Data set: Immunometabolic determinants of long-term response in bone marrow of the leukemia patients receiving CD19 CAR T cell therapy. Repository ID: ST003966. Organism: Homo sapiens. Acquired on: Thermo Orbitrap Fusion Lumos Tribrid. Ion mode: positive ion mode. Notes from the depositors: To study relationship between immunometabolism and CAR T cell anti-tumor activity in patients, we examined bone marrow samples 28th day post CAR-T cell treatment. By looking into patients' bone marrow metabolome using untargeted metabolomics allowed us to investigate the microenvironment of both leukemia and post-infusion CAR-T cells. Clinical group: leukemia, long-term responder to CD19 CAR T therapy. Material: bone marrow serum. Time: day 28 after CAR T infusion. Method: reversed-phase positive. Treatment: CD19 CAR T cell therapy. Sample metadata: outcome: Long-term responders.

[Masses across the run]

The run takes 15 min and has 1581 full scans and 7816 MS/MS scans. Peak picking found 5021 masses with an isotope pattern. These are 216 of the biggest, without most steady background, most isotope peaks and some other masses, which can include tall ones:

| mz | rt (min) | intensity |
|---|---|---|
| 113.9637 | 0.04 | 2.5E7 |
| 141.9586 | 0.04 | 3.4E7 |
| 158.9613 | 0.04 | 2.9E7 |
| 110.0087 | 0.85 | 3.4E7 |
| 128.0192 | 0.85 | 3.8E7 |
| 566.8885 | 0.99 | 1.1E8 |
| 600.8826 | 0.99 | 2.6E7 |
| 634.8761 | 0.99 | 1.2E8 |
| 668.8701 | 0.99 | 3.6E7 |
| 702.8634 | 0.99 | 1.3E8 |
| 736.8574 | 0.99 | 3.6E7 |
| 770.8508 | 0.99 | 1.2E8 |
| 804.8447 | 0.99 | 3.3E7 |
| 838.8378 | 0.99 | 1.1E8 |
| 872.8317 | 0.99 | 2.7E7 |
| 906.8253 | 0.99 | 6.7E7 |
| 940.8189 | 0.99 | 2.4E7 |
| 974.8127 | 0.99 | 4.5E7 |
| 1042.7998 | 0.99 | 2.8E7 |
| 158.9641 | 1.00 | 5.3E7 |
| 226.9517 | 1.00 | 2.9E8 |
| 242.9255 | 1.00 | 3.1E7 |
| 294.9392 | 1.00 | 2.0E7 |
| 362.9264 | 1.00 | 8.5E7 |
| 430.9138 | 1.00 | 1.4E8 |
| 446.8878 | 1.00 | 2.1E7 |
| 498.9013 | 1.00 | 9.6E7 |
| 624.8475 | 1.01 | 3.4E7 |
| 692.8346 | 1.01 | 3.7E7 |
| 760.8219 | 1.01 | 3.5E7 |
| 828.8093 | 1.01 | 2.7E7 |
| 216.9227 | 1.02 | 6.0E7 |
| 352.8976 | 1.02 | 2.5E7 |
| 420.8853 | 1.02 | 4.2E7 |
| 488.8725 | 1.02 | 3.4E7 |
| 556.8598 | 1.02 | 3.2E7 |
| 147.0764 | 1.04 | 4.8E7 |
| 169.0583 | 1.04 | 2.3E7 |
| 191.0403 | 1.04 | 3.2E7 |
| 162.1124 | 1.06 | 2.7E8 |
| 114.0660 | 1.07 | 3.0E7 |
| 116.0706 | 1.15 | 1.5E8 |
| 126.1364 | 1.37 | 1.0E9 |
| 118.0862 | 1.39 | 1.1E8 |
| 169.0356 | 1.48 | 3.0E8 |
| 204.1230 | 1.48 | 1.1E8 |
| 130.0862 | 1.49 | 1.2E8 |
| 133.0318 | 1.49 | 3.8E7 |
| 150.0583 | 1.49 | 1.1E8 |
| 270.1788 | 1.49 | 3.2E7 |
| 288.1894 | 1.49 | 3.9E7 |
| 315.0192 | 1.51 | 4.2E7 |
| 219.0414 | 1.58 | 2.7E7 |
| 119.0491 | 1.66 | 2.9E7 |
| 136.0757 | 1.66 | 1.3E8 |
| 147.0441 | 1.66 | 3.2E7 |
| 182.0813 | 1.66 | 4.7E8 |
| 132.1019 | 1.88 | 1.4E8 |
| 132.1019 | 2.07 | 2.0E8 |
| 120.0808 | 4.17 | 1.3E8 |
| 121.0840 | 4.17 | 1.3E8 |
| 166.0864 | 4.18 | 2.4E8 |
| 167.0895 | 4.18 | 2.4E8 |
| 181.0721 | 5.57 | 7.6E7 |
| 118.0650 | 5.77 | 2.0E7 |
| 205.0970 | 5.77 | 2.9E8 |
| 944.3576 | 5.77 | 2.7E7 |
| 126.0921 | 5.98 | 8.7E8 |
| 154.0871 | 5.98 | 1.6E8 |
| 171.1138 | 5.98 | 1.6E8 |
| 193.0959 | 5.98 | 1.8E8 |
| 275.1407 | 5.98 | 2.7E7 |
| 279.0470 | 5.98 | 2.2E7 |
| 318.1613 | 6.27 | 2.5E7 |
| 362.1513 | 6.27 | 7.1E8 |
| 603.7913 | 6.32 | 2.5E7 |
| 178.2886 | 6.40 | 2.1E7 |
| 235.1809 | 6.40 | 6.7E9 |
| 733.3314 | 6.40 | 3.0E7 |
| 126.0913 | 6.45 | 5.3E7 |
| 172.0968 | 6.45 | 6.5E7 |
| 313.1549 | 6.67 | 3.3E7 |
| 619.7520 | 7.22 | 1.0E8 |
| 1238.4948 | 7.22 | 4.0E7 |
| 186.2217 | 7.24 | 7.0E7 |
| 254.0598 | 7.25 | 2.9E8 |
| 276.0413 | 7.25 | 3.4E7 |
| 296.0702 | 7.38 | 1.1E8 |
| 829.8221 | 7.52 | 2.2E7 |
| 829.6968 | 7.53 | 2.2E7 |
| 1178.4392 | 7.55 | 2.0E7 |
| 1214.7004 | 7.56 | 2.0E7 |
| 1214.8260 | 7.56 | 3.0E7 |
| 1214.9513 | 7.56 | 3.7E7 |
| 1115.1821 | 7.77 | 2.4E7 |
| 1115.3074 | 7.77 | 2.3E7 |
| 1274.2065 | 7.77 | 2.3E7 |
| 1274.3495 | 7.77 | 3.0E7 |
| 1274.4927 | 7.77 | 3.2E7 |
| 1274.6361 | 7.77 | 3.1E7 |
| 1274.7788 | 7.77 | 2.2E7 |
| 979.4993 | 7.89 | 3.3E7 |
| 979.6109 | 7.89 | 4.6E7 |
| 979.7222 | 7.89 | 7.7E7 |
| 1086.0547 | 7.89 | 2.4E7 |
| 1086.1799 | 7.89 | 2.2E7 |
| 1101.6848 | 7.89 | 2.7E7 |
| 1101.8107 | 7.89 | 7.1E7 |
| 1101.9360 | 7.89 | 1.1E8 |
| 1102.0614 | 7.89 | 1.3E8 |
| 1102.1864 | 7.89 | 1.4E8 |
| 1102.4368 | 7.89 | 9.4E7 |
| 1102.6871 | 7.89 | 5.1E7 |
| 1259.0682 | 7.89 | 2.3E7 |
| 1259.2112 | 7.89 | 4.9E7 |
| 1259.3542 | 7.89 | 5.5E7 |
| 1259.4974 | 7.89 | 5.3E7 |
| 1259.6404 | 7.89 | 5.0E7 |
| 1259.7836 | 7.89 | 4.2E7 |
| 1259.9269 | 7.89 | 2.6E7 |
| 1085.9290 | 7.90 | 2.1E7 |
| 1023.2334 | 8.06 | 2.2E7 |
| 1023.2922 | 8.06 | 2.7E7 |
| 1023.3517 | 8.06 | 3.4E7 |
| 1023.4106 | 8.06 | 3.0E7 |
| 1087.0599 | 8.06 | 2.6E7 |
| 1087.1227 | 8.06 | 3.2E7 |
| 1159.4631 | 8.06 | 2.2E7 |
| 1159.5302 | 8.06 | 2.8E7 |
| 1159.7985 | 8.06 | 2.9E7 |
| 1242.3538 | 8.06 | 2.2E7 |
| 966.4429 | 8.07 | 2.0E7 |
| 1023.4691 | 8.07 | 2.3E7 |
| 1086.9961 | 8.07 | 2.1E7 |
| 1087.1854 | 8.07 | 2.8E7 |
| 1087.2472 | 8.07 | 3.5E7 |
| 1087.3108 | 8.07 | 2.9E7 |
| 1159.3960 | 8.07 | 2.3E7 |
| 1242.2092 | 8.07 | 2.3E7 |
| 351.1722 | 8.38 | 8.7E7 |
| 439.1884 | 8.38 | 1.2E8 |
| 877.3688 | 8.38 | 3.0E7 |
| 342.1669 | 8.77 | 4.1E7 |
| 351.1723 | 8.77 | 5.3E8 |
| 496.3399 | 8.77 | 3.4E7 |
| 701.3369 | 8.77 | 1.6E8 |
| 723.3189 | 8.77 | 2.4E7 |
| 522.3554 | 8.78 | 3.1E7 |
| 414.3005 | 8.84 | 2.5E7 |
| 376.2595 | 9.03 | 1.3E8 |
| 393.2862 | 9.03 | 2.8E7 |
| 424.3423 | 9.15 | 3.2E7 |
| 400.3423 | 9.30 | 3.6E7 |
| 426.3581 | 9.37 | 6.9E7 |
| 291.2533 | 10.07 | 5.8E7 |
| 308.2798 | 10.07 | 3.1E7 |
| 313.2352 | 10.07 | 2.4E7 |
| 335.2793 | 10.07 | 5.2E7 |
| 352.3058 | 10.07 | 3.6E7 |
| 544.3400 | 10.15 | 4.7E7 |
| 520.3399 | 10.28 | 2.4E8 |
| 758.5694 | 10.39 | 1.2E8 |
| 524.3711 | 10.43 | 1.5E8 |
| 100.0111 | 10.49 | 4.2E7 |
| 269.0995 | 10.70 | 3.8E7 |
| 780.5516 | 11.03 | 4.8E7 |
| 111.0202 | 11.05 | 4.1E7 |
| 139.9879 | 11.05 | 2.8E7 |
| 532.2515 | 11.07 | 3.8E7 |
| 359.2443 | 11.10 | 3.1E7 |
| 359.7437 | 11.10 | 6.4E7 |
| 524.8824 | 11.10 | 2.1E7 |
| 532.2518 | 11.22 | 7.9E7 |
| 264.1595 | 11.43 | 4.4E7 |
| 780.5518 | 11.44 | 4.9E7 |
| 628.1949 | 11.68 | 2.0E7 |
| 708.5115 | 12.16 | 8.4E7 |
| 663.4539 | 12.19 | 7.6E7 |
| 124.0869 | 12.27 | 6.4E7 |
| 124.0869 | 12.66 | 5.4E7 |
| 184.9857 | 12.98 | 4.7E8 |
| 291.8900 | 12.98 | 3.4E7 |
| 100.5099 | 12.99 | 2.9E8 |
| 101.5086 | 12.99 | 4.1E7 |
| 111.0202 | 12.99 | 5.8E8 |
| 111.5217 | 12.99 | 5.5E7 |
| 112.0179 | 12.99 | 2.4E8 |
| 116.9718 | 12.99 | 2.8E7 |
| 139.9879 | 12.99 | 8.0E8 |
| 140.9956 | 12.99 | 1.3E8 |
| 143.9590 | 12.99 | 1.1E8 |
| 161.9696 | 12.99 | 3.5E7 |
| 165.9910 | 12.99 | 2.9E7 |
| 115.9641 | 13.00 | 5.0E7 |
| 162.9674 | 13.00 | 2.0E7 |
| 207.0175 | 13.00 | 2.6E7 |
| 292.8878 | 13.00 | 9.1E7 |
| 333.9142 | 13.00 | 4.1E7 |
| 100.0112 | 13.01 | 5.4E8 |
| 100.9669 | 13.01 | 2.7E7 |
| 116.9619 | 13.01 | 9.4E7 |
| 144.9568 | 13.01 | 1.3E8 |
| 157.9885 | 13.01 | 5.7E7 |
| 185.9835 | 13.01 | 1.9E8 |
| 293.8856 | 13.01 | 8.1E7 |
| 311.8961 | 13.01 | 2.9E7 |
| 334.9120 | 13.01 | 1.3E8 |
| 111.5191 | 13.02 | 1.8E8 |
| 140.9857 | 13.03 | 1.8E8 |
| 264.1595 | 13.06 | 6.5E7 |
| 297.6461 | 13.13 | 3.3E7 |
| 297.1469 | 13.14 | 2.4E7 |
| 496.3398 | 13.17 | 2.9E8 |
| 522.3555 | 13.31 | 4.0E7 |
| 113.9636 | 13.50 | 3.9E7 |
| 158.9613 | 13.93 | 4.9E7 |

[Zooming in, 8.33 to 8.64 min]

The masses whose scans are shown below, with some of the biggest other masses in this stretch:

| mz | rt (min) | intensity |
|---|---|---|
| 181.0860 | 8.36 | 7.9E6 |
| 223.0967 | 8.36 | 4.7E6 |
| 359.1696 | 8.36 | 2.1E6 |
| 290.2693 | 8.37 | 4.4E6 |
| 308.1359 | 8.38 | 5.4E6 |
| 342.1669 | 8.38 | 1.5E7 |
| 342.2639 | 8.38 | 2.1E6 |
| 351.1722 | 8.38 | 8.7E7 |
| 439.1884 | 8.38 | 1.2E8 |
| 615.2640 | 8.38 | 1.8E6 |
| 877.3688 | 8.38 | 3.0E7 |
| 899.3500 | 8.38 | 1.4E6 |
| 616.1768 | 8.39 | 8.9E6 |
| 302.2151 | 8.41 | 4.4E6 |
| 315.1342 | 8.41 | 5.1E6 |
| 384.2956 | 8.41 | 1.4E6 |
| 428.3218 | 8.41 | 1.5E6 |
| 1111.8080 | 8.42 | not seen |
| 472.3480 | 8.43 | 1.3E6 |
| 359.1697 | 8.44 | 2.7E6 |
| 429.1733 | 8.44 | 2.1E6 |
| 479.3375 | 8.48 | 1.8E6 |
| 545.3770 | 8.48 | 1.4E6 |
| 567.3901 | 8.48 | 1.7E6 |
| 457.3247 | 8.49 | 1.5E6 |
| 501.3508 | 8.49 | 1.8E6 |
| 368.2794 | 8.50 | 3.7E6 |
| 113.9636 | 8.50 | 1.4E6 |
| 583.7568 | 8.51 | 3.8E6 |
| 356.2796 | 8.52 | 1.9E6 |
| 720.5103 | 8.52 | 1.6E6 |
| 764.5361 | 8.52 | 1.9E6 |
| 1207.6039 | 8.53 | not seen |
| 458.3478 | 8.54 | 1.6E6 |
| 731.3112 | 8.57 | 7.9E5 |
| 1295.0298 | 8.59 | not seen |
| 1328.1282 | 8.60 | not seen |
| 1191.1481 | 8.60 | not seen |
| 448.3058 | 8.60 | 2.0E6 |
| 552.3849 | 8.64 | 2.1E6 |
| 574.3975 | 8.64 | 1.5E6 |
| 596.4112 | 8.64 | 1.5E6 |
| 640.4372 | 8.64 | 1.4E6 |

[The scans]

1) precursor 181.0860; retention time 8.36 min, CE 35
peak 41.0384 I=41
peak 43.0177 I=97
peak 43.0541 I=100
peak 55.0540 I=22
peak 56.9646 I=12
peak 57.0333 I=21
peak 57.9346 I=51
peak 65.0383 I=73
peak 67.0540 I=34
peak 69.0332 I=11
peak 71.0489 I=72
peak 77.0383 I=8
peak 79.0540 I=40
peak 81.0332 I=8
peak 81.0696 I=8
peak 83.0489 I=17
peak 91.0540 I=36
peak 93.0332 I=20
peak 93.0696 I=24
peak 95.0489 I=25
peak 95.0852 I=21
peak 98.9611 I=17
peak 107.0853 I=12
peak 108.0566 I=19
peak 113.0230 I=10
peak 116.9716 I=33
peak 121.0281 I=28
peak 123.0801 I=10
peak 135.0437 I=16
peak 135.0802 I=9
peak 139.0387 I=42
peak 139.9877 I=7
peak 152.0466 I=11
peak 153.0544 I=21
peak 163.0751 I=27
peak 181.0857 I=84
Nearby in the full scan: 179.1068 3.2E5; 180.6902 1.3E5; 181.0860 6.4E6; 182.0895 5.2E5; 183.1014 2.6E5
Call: Composition C10H13O3+; not identified further. Possibly formed in the source.
Annotated peaks:
m/z 41.0384 C3H5+
m/z 43.0177 C2H3O+
m/z 43.0541 C3H7+
m/z 55.0540 C4H7+
m/z 57.0333 C3H5O+
m/z 65.0383 C5H5+
m/z 67.0540 C5H7+
m/z 69.0332 C4H5O+
m/z 71.0489 C4H7O+
m/z 77.0383 C6H5+
m/z 79.0540 C6H7+
m/z 81.0332 C5H5O+
m/z 81.0696 C6H9+
m/z 83.0489 C5H7O+ (C5H6O2 lost)
m/z 91.0540 C7H7+ (C3H6O3 lost)
m/z 93.0332 C6H5O+ (C4H8O2 lost)
m/z 93.0696 C7H9+ (C3H4O3 lost)
m/z 95.0489 C6H7O+ (C4H6O2 lost)
m/z 95.0852 C7H11+ (C3H2O3 lost)
m/z 107.0853 C8H11+ (C2H2O3 lost)
m/z 108.0566 C7H8O+•
m/z 113.0230 C5H5O3+ (C5H8 lost)
m/z 121.0281 C7H5O2+ (C3H8O lost)
m/z 123.0801 C8H11O+ (C2H2O2 lost)
m/z 135.0437 C8H7O2+ (C2H6O lost)
m/z 135.0802 C9H11O+ (CH2O2 lost)
m/z 139.0387 C7H7O3+ (C3H6 lost)
m/z 152.0466 C8H8O3+•
m/z 153.0544 C8H9O3+ (C2H4 lost)
m/z 163.0751 C10H11O2+ (H2O lost)
m/z 181.0857 precursor

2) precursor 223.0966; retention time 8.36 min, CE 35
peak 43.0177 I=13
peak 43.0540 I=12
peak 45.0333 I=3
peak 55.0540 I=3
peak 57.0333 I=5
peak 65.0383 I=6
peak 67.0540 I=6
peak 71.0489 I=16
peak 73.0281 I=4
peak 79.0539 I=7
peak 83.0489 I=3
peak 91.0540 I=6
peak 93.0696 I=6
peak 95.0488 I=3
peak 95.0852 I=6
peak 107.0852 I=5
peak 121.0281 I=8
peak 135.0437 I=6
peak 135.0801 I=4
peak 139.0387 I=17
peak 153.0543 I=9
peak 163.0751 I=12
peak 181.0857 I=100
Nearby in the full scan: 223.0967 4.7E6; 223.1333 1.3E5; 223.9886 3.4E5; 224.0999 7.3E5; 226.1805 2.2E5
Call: Composition C12H15O4+; not identified further. Class: Fatty Acyls.
Annotated peaks:
m/z 43.0177 C2H3O+
m/z 43.0540 C3H7+
m/z 57.0333 C3H5O+
m/z 65.0383 C5H5+
m/z 67.0540 C5H7+
m/z 71.0489 C4H7O+
m/z 79.0539 C6H7+
m/z 91.0540 C7H7+
m/z 93.0696 C7H9+
m/z 95.0852 C7H11+
m/z 107.0852 C8H11+
m/z 121.0281 C7H5O2+
m/z 135.0437 C8H7O2+ (C4H8O2 lost)
m/z 135.0801 C9H11O+ (C3H4O3 lost)
m/z 139.0387 C7H7O3+ (C5H8O lost)
m/z 153.0543 C8H9O3+ (C4H6O lost)
m/z 163.0751 C10H11O2+ (C2H4O2 lost)
m/z 181.0857 C10H13O3+ (C2H2O lost)

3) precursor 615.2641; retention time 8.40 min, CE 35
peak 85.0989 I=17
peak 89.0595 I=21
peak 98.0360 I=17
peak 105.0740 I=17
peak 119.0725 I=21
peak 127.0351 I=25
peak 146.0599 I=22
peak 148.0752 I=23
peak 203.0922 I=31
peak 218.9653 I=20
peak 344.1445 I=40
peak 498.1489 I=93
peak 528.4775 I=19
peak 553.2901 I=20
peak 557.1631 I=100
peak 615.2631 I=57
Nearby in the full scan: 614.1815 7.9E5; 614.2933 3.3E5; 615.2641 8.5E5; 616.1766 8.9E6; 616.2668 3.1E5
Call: Best ion formula, uncertain: C32H33F2N8O3+.
Possible structures for C32H32F2N8O3 [M+H]+ (probability):
0.39 O=c1[nH]ncn1-c1ccc(N2CCN(c3ccc(OCC4COC(Cn5cncn5)(c5ccc(F)cc5F)C4)cc3)CC2)cc1
0.61 not listed
Annotated peaks:
m/z 148.0752 C9H10NO+
m/z 498.1489 C28H20F2N4O3+•
m/z 615.2631 precursor

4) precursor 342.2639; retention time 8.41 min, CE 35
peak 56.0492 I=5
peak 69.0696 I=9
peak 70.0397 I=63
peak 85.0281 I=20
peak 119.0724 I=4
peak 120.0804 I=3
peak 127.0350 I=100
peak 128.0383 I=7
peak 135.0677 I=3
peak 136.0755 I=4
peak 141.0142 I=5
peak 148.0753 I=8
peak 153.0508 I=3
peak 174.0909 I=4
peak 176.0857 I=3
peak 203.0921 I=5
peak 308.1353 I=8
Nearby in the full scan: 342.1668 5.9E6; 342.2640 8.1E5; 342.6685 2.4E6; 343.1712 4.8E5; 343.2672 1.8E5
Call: Composition C19H36NO4+; not identified further. This scan alone may not settle the call. Much of the strong signal is not assigned to this ion. The spectrum may be mixed.

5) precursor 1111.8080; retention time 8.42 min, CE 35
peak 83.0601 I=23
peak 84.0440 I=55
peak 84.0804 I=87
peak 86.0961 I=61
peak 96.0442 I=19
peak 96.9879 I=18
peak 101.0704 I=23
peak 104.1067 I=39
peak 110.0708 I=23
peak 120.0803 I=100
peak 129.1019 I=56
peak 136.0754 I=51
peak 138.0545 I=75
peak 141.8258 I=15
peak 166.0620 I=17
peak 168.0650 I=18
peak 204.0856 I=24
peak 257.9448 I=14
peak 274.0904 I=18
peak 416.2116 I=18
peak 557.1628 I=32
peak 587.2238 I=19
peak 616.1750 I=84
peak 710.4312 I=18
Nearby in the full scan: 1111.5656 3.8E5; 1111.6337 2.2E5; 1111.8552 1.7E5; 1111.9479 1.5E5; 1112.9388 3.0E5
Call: No annotation.

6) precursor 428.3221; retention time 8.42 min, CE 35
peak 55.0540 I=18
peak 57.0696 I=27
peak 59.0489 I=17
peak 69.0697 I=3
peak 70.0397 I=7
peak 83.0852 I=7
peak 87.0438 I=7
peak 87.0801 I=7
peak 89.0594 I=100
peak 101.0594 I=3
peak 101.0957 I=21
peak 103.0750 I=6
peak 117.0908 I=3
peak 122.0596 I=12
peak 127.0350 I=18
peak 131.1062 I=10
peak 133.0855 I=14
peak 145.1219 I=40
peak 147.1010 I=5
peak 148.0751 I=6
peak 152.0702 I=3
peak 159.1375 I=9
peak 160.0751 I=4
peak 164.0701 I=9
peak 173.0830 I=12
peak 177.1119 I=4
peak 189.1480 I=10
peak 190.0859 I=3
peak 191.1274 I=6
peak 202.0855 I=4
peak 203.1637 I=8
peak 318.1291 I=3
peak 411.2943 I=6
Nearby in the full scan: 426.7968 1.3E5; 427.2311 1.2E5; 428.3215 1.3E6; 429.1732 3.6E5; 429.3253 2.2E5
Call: Ion C20H46NO8+, likely [M+NH4]+ of C20H42O8; structure open. Class: Organooxygen compounds.
Annotated peaks:
m/z 55.0540 C4H7+
m/z 57.0696 C4H9+
m/z 59.0489 C3H7O+
m/z 83.0852 C6H11+
m/z 87.0438 C4H7O2+
m/z 87.0801 C5H11O+
m/z 89.0594 C4H9O2+
m/z 101.0957 C6H13O+
m/z 103.0750 C5H11O2+
m/z 131.1062 C7H15O2+
m/z 133.0855 C6H13O3+
m/z 145.1219 C8H17O2+
m/z 147.1010 C7H15O3+
m/z 159.1375 C9H19O2+
m/z 164.0701 C9H10NO2+
m/z 177.1119 C8H17O4+
m/z 189.1480 C10H21O3+
m/z 191.1274 C9H19O4+
m/z 203.1637 C11H23O3+
m/z 411.2943 C20H43O8+ (NH3 lost)

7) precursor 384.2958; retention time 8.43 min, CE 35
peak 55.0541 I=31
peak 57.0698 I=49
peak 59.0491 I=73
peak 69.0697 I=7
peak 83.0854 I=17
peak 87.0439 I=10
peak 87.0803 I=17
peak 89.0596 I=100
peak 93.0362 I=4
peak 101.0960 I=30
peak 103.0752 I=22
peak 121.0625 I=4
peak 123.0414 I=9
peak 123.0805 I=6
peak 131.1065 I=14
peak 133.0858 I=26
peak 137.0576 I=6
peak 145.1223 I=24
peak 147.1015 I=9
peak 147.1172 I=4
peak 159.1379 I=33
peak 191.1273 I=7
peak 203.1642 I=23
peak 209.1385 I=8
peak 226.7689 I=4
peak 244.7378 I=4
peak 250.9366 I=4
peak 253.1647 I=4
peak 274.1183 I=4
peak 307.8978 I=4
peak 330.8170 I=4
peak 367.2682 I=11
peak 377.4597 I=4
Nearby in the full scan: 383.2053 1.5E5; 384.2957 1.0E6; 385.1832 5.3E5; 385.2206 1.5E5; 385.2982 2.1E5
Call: Ion C18H42NO7+, likely [M+NH4]+ of C18H38O7; structure open. Class: Organooxygen compounds.
Possible structures for C18H38O7 [M+NH4]+ (probability):
0.07 CCCCOCCCOCCOCCOCCOCCOCCOC (in silico)
0.06 CCCCCOCCOCCOCCOCCOCCOCCOC
0.87 not listed
Annotated peaks:
m/z 55.0541 C4H7+
m/z 57.0698 C4H9+
m/z 59.0491 C3H7O+
m/z 69.0697 C5H9+
m/z 83.0854 C6H11+
m/z 87.0439 C4H7O2+
m/z 87.0803 C5H11O+
m/z 89.0596 C4H9O2+
m/z 101.0960 C6H13O+
m/z 103.0752 C5H11O2+
m/z 123.0805 C8H11O+
m/z 131.1065 C7H15O2+
m/z 133.0858 C6H13O3+
m/z 145.1223 C8H17O2+
m/z 147.1015 C7H15O3+
m/z 159.1379 C9H19O2+
m/z 191.1273 C9H19O4+
m/z 203.1642 C11H23O3+
m/z 209.1385 C9H21O5+
m/z 253.1647 C11H25O6+
m/z 367.2682 C18H39O7+ (NH3 lost)

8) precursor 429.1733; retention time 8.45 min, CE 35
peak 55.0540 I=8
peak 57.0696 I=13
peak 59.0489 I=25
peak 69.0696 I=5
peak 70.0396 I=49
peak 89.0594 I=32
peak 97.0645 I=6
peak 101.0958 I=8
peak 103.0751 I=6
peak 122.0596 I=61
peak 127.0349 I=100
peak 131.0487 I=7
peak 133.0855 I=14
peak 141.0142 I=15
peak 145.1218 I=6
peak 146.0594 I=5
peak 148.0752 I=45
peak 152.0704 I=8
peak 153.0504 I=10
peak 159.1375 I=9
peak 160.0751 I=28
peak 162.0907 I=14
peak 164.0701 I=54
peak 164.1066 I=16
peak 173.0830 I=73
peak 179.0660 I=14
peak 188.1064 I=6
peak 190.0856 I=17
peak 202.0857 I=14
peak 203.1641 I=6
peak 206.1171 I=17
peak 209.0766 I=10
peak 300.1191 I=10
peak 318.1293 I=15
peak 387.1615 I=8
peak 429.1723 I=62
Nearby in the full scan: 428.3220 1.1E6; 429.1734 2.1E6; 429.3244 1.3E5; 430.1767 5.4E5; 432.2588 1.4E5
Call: Unknown.

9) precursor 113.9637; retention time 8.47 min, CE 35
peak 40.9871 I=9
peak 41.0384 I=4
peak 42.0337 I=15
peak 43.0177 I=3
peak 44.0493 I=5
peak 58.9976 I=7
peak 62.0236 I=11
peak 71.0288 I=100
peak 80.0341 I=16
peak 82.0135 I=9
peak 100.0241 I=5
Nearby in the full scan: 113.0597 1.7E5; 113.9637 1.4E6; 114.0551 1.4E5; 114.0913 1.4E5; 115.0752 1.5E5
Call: No confident match or formula.

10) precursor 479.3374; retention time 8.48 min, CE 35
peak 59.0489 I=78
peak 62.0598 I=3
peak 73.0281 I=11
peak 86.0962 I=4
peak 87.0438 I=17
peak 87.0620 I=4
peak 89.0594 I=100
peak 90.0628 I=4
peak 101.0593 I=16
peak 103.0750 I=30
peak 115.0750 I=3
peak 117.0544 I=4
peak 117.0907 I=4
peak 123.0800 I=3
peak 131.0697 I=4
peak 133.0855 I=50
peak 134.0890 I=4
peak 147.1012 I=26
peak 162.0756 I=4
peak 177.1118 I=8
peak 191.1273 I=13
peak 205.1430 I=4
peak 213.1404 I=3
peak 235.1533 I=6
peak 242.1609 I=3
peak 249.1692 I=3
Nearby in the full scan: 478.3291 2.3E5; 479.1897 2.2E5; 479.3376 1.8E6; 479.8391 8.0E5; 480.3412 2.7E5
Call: Ranked ion formulas (unconfirmed): C28H47O6+, score 0.79. Under C28H47O6+: peaks explained: 235.1533 C11H23O5+, 205.1430 C10H21O4+, 191.1273 C9H19O4+, 147.1012 C7H15O3+, 117.0907 C6H13O2+, 103.0750 C5H11O2+, 101.0593 C5H9O2+, 87.0438 C4H7O2+, 73.0281 C3H5O2+, 59.0489 C3H7O+.

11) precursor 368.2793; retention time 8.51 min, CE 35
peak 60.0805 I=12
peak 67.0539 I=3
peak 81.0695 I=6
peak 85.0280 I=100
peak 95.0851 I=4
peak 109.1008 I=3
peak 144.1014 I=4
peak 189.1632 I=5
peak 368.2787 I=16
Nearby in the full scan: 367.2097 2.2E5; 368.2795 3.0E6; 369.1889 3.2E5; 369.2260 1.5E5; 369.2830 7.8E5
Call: Composition C21H38NO4+; not identified further. Class: Fatty Acyls.
Annotated peaks:
m/z 60.0805 C3H10N+
m/z 81.0695 C6H9+
m/z 85.0280 C4H5O2+
m/z 189.1632 C14H21+
m/z 368.2787 precursor

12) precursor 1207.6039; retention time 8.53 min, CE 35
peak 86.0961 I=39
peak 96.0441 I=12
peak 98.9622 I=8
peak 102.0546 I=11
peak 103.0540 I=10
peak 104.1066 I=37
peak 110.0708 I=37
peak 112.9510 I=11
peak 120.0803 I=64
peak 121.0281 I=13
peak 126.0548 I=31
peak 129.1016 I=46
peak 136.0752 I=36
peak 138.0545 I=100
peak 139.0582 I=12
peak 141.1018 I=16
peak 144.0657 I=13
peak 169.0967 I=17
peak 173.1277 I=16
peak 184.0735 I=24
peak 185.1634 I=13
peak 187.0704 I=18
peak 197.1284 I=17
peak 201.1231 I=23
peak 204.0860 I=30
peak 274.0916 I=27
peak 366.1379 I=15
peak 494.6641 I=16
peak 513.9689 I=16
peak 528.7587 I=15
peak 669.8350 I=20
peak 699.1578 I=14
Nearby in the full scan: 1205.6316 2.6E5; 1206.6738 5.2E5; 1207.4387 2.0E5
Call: Unknown.

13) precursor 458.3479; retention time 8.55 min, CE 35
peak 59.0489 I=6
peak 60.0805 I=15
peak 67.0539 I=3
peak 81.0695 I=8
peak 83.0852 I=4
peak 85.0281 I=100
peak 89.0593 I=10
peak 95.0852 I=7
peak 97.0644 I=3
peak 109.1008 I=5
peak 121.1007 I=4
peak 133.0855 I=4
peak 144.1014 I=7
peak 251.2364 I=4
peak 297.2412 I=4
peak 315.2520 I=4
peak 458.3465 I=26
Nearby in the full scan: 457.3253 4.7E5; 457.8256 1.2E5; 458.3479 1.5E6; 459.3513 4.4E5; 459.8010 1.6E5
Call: Level 3: CAR 18:1;O2 | C25H47NO6 | [M+H]+.
Annotated peaks:
m/z 59.0489 C3H7O+
m/z 60.0805 C3H10N+
m/z 81.0695 C6H9+
m/z 85.0281 C4H5O2+
m/z 95.0852 C7H11+
m/z 109.1008 C8H13+
m/z 144.1014 C7H14NO2+
m/z 251.2364 C17H31O+
m/z 315.2520 C18H35O4+
m/z 458.3465 precursor

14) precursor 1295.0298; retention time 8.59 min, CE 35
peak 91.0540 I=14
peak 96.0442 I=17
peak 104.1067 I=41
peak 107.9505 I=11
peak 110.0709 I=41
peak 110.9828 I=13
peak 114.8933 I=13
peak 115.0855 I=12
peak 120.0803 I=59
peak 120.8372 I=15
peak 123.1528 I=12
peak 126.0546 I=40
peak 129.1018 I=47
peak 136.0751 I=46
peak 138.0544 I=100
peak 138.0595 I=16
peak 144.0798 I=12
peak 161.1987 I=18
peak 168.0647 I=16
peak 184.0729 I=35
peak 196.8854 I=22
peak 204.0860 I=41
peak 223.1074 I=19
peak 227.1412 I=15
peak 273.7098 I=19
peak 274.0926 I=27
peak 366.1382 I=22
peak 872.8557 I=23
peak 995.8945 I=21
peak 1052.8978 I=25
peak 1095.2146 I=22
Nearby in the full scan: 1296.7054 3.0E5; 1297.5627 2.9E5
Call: Unknown.

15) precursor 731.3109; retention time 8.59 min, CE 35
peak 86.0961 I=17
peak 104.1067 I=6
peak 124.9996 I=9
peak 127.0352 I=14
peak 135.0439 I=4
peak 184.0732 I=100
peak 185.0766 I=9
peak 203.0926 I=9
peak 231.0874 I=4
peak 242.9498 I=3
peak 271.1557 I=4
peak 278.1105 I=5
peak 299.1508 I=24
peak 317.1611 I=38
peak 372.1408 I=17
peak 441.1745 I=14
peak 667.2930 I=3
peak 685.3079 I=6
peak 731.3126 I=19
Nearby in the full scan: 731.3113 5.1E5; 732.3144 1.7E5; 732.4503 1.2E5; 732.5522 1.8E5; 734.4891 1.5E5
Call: No annotation.

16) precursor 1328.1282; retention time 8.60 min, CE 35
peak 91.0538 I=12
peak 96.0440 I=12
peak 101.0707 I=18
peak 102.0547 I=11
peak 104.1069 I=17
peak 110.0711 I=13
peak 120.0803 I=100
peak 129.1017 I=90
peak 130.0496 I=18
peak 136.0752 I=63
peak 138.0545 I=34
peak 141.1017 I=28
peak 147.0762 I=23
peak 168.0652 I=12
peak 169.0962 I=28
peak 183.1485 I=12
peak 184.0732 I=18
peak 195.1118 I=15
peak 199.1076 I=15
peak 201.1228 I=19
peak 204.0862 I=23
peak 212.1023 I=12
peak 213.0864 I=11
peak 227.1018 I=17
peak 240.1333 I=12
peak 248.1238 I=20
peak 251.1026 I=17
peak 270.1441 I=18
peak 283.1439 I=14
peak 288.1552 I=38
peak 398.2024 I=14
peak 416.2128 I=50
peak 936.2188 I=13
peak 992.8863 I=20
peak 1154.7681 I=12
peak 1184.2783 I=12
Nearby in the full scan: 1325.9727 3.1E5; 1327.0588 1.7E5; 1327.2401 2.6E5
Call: No confident match or formula.

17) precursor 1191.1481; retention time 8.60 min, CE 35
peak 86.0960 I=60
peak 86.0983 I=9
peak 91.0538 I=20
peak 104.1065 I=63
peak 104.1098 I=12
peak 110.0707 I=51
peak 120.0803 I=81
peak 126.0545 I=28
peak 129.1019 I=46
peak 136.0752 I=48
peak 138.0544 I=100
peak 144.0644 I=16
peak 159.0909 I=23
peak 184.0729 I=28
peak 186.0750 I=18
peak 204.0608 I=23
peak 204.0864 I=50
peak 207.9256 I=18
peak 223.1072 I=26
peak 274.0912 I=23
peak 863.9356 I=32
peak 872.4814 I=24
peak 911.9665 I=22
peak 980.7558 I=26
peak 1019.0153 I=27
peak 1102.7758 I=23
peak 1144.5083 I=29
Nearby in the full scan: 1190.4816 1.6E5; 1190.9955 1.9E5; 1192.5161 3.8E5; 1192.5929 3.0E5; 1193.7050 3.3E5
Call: No annotation.

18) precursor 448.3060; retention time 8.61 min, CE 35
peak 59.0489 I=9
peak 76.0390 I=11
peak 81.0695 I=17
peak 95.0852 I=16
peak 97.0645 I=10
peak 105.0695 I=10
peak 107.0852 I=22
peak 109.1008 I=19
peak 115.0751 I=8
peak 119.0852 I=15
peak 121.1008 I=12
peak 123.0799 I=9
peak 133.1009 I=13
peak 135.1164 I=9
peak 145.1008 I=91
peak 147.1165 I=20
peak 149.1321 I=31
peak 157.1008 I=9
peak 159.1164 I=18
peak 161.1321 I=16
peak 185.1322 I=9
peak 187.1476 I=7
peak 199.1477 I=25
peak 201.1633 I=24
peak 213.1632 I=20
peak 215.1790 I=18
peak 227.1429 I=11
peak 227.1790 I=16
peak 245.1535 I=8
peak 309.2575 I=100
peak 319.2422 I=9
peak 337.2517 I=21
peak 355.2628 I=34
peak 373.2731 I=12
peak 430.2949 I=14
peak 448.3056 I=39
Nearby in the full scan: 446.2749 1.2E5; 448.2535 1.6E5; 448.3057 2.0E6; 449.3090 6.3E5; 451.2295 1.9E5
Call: Composition C26H42NO5+; not identified further. Class: Steroids and steroid derivatives.
Annotated peaks:
m/z 59.0489 C3H7O+
m/z 76.0390 C2H6NO2+
m/z 81.0695 C6H9+
m/z 95.0852 C7H11+
m/z 97.0645 C6H9O+
m/z 105.0695 C8H9+
m/z 107.0852 C8H11+
m/z 109.1008 C8H13+
m/z 115.0751 C6H11O2+
m/z 119.0852 C9H11+
m/z 121.1008 C9H13+
m/z 123.0799 C8H11O+
m/z 133.1009 C10H13+
m/z 135.1164 C10H15+
m/z 145.1008 C11H13+
m/z 147.1165 C11H15+
m/z 149.1321 C11H17+
m/z 157.1008 C12H13+
m/z 159.1164 C12H15+
m/z 161.1321 C12H17+
m/z 185.1322 C14H17+
m/z 187.1476 C14H19+
m/z 199.1477 C15H19+
m/z 201.1633 C15H21+
m/z 213.1632 C16H21+
m/z 215.1790 C16H23+
m/z 227.1429 C16H19O+
m/z 227.1790 C17H23+
m/z 245.1535 C16H21O2+
m/z 309.2575 C23H33+
m/z 337.2517 C24H33O+
m/z 355.2628 C24H35O2+ (C2H7NO3 lost)
m/z 373.2731 C24H37O3+ (C2H5NO2 lost)
m/z 430.2949 C26H40NO4+ (H2O lost)
m/z 448.3056 precursor

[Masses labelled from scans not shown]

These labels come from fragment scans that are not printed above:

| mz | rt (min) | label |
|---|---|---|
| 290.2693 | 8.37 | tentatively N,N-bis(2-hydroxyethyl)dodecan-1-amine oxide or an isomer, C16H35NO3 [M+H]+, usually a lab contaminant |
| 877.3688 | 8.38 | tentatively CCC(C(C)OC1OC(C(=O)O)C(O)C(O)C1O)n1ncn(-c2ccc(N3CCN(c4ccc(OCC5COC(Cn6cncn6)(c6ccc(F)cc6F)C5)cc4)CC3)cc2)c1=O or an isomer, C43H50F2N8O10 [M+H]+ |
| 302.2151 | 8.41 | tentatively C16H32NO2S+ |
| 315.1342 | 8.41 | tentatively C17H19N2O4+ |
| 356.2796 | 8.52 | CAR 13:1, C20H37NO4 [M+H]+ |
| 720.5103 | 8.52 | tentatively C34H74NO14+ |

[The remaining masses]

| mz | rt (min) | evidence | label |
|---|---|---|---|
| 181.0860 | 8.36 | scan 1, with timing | C10H13O3+, probably an in-source fragment of the molecule that gives 223.0967 (C12H15O4+) |
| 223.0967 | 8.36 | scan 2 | C12H15O4+ |
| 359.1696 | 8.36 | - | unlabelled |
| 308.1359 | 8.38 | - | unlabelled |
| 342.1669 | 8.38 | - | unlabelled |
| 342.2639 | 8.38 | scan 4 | probably C19H36NO4+ (the spectrum may be mixed) |
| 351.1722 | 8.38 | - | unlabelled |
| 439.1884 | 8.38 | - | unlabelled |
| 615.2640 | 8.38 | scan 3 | tentatively C32H33F2N8O3+ |
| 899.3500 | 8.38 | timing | probably [M+Na]+ of the molecule that gives 877.3688 (C43H50F2N8O10) |
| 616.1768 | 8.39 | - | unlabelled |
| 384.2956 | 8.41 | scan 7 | probably C18H38O7 [M+NH4]+ |
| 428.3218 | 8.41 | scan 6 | probably C20H42O8 [M+NH4]+ |
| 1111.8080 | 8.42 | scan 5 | unlabelled |
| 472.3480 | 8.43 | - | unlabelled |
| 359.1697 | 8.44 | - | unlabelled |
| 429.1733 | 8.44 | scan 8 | unlabelled |
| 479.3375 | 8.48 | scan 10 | unlabelled |
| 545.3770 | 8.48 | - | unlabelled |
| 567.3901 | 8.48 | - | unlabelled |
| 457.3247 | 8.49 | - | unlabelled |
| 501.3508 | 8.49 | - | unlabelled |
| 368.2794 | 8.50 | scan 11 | C21H38NO4+ |
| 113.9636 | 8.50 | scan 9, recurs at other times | unlabelled (perhaps background, or a peak's tail) |
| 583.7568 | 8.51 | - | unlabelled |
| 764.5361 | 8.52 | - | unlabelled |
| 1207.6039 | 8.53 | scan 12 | unlabelled |
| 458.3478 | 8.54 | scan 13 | CAR 18:1;O2, C25H47NO6 [M+H]+ |
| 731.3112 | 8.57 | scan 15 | unlabelled |
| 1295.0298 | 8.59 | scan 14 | unlabelled |
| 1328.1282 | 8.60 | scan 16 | unlabelled |
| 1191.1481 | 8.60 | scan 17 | unlabelled |
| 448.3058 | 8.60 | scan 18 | C26H42NO5+ |
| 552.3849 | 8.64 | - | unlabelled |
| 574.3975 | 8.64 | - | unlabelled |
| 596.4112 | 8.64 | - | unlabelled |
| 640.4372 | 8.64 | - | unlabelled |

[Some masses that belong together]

- At 8.38 min, 2 masses probably come from one molecule, tentatively CCC(C(C)OC1OC(C(=O)O)C(O)C(O)C1O)n1ncn(-c2ccc(N3CCN(c4ccc(OCC5COC(Cn6cncn6)(c6ccc(F)cc6F)C5)cc4)CC3)cc2)c1=O or an isomer (C43H50F2N8O10): 877.3688 [M+H]+ and 899.3500 [M+Na]+.